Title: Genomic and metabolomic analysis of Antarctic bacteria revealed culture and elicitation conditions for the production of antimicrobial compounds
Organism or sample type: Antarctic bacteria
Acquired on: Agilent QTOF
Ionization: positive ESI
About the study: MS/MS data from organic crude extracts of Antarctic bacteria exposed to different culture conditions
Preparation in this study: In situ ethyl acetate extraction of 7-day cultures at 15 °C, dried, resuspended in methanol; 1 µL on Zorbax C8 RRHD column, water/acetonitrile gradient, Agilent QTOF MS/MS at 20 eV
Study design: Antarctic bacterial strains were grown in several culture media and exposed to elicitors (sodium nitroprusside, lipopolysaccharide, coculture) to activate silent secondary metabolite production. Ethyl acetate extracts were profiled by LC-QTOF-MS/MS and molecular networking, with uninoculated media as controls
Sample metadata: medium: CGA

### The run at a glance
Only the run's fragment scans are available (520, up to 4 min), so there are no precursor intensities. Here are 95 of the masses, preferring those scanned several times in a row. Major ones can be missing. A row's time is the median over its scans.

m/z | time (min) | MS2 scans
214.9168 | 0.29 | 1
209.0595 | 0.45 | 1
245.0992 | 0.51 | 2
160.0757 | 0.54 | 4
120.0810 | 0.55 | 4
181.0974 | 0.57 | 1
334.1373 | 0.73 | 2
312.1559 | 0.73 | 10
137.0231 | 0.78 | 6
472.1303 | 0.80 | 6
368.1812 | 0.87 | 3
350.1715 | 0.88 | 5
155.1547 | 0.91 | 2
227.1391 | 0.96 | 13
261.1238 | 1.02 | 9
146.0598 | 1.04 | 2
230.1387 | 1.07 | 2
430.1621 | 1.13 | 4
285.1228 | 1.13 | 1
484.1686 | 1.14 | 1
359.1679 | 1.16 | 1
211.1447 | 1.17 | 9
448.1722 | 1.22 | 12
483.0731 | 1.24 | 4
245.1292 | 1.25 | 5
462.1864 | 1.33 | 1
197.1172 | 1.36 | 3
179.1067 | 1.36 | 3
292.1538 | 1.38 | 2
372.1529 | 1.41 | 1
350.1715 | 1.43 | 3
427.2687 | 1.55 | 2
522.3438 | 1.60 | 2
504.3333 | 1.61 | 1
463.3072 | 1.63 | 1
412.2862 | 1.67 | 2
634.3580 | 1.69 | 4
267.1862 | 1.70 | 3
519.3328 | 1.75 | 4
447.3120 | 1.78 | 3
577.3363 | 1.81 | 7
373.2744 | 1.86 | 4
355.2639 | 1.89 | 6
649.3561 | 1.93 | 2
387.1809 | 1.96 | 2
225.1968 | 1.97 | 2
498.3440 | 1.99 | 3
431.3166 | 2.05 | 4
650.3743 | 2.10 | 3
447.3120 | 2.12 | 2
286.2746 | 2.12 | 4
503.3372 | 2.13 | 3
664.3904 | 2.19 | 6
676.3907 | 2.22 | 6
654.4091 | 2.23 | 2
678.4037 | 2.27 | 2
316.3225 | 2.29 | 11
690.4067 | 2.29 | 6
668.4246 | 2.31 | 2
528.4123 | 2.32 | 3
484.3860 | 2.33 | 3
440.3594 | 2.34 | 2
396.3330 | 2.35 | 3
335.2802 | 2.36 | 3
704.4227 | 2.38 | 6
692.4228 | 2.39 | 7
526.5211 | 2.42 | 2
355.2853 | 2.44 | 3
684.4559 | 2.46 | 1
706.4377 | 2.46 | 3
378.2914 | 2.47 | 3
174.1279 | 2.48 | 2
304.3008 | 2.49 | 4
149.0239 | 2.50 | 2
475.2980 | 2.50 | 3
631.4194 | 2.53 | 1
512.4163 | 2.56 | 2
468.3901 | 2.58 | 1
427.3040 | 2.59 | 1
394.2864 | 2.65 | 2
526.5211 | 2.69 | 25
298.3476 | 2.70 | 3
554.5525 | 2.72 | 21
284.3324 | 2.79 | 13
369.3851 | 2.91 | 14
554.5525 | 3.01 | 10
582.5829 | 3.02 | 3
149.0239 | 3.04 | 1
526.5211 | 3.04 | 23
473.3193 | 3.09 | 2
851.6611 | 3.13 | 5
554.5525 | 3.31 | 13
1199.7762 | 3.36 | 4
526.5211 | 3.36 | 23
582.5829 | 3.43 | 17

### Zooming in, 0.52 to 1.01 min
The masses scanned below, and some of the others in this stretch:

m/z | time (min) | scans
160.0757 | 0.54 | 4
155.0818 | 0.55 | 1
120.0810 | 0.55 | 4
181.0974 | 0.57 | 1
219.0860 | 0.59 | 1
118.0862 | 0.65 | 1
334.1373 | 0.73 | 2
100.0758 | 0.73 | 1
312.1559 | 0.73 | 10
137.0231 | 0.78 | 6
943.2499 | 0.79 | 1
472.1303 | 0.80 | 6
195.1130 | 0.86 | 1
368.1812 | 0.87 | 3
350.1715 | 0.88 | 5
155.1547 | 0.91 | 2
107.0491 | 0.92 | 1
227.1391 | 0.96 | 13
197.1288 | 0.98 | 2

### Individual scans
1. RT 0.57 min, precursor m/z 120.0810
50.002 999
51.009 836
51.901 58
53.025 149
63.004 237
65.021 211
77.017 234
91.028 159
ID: Composition C8H10N+; not identified further.

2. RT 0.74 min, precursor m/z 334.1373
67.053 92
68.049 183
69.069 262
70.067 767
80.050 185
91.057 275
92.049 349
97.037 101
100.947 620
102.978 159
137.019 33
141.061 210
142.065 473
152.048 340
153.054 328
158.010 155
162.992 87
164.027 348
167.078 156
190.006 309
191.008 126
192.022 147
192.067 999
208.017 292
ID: By mass alone: 142.065 C10H8N+, 80.050 C5H6N+, 69.069 C5H9+. No formula scored well. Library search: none.

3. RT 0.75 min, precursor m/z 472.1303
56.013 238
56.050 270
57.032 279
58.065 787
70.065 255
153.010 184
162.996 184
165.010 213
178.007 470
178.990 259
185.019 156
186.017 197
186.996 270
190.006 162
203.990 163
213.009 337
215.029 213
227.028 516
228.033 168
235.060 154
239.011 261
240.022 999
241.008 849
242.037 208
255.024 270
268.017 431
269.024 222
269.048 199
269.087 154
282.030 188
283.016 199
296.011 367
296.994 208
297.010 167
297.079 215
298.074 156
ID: By mass alone: 70.065 C4H8N+, 58.065 C3H8N+, 57.032 C3H5O+, 56.050 C3H6N+, 56.013 C2H2NO+. No formula scored well. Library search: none.

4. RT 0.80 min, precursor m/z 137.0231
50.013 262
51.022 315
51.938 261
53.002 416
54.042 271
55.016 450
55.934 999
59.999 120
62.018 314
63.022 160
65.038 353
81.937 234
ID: Precursor loses C3H2O3 to 51.022. Composition C7H5O3+; not identified further. A better scan would help confirm this. Much of the strong signal is not assigned to this ion.

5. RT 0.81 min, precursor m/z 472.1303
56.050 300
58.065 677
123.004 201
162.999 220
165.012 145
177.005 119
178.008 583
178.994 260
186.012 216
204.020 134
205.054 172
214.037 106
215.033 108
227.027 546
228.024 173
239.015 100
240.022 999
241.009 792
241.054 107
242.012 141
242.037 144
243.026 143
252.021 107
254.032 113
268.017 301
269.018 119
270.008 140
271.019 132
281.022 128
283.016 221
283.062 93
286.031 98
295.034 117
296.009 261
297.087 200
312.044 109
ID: By mass alone: 58.065 C3H8N+, 56.050 C3H6N+. No formula scored well. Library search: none.

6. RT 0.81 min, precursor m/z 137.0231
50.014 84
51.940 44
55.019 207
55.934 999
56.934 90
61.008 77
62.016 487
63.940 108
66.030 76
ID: Composition C7H5O3+; not identified further. A better scan would help confirm this. Much of the strong signal is not assigned to this ion.

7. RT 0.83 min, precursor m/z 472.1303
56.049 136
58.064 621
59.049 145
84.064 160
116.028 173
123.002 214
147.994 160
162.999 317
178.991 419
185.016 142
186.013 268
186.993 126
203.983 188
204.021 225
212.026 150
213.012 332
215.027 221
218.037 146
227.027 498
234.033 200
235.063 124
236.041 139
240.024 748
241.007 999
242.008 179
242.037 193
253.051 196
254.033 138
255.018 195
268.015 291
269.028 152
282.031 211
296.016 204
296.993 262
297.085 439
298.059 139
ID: By mass alone: 59.049 C3H7O+, 58.064 C3H8N+, 56.049 C3H6N+. No formula scored well. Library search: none.

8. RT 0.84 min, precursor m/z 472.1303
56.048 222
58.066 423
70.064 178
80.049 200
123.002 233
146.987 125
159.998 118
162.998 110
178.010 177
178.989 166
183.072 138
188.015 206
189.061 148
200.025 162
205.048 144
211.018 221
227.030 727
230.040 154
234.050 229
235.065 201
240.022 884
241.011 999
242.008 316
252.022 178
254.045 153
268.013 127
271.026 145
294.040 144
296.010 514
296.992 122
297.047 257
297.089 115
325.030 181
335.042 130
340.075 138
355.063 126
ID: By mass alone: 70.064 C4H8N+, 58.066 C3H8N+, 56.048 C3H6N+. No formula scored well. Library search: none.

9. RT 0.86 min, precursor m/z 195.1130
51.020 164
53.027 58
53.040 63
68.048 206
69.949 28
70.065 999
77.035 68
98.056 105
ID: Likely O=C1C2CCCN2C(=O)C2CCCN12 or a close isomer (C10H14N2O2, [M+H]+).

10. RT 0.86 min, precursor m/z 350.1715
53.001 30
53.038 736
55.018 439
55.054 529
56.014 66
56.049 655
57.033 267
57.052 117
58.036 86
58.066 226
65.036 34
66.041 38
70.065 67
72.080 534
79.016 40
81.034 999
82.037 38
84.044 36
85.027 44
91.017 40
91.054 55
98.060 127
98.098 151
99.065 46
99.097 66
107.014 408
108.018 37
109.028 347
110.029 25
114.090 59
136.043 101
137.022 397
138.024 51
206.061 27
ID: Best ion formula, uncertain: C17H24N3O5+. Another ion of the same compound would help confirm this.

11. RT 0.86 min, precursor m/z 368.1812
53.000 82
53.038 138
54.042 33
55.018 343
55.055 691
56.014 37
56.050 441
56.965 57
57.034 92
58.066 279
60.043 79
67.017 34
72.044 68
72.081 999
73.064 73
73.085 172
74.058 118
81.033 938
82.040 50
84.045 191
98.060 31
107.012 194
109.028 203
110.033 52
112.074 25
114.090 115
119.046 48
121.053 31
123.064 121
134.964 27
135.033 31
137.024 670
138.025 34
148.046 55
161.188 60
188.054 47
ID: Likely formula C17H25N3O6 ([M+H]+, ion C17H26N3O6+).

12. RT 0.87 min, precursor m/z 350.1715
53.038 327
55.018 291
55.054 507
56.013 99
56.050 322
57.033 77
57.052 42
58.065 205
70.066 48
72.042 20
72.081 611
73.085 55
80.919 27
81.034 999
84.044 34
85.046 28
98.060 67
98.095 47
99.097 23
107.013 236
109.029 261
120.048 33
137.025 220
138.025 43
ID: Appears at about the same time as scan 11, and the two masses fit one molecule, C17H25N3O6, as [M+H]+ there and [M+H-H2O]+ here. So this ion is probably C17H24N3O5+.

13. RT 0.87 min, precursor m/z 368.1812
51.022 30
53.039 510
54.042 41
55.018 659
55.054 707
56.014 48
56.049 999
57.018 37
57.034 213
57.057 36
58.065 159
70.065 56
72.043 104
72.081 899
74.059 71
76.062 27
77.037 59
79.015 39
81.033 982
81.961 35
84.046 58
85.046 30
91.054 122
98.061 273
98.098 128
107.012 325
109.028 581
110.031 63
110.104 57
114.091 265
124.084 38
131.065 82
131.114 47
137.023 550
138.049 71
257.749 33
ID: Likely formula C17H25N3O6 ([M+H]+, ion C17H26N3O6+).

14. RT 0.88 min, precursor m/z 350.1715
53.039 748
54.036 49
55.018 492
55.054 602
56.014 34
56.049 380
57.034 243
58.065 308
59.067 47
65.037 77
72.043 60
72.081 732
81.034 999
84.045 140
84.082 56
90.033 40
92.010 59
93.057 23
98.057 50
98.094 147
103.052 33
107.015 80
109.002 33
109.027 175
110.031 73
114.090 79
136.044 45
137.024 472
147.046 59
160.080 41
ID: Appears at about the same time as scan 11, and together they fit one molecule, C17H25N3O6, as [M+H]+ there and [M+H-H2O]+ here. That would make the ion C17H24N3O5+.

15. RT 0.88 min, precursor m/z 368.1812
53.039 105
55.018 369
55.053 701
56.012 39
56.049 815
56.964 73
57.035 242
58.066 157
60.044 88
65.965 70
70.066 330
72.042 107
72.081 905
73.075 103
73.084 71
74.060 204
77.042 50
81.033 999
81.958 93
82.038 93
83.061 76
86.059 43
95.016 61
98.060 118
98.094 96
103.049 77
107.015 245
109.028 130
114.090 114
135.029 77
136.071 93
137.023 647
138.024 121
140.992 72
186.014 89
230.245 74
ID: Likely formula C17H25N3O6 ([M+H]+, ion C17H26N3O6+).

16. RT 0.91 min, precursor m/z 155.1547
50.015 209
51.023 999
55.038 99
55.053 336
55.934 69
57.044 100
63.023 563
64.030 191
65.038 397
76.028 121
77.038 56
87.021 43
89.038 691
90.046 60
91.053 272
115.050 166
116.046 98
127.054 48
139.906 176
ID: Best ion formula, uncertain: C9H19N2+.

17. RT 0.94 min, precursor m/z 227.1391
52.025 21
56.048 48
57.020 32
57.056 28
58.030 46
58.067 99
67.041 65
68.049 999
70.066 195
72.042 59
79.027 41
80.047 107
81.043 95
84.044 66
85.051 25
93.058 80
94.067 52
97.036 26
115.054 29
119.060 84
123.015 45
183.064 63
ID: [M+H]+ of C11H18N2O3; a weak lead is cyclo(L-Leu-L-4-Hyp), CC(C)CC1NC(=O)C2CC(O)CN2C1=O or something close to it. Class: Carboxylic acids and derivatives.
Structure candidates for C11H18N2O3 [M+H]+, most likely first:
  cyclo(L-Leu-L-4-Hyp), CC(C)CC1NC(=O)C2CC(O)CN2C1=O: 21%
  CC(C)CC1NC(=O)C2C(O)CCN2C1=O: 6%
  CCC(C)C1NC(=O)C2CC(O)CN2C1=O: 4%
  CCC(C)C1NC(=O)C2C(O)CCN2C1=O: 4%
  none of these: 65%

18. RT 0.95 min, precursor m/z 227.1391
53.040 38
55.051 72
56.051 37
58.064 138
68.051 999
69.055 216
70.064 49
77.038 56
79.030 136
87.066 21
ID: Likely formula C11H18N2O3 ([M+H]+, ion C11H19N2O3+). Class: Carboxylic acids and derivatives.
Structure candidates for C11H18N2O3 [M+H]+, most likely first:
  cyclo(L-Leu-L-4-Hyp), CC(C)CC1NC(=O)C2CC(O)CN2C1=O: 8%
  CC(C)CC1NC(=O)C2C(O)CCN2C1=O: 3%
  none of these: 89%

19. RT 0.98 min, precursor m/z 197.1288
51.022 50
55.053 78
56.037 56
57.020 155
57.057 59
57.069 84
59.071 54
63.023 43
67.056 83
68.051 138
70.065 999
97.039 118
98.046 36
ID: Likely formula C10H16N2O2 ([M+H]+, ion C10H17N2O2+).

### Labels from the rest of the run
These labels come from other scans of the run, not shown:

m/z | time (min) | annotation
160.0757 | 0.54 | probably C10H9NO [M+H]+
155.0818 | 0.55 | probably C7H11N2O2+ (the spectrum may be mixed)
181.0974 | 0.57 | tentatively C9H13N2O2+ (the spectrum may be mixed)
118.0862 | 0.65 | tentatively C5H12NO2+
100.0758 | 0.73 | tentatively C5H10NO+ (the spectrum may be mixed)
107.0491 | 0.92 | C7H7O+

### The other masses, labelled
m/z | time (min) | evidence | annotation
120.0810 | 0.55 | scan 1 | C8H10N+
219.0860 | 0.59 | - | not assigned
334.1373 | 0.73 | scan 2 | not assigned
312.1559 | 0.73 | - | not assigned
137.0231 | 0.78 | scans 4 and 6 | probably C7H5O3+ (the spectrum may be mixed)
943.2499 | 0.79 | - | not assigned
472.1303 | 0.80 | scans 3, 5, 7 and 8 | not assigned
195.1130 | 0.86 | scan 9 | likely O=C1C2CCCN2C(=O)C2CCCN12 or an isomer, C10H14N2O2 [M+H]+
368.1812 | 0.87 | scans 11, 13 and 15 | probably C17H25N3O6 [M+H]+
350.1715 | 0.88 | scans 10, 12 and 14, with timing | probably [M+H-H2O]+ of the molecule that gives 368.1812 (C17H25N3O6)
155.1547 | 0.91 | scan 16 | tentatively C9H19N2+
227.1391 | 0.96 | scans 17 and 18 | tentatively cyclo(L-Leu-L-4-Hyp) or an isomer, C11H18N2O3 [M+H]+
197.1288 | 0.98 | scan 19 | probably C10H16N2O2 [M+H]+

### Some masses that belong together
- At 0.87 min, 2 masses probably come from one molecule, C17H25N3O6: 368.1812 [M+H]+ and 350.1715 [M+H-H2O]+.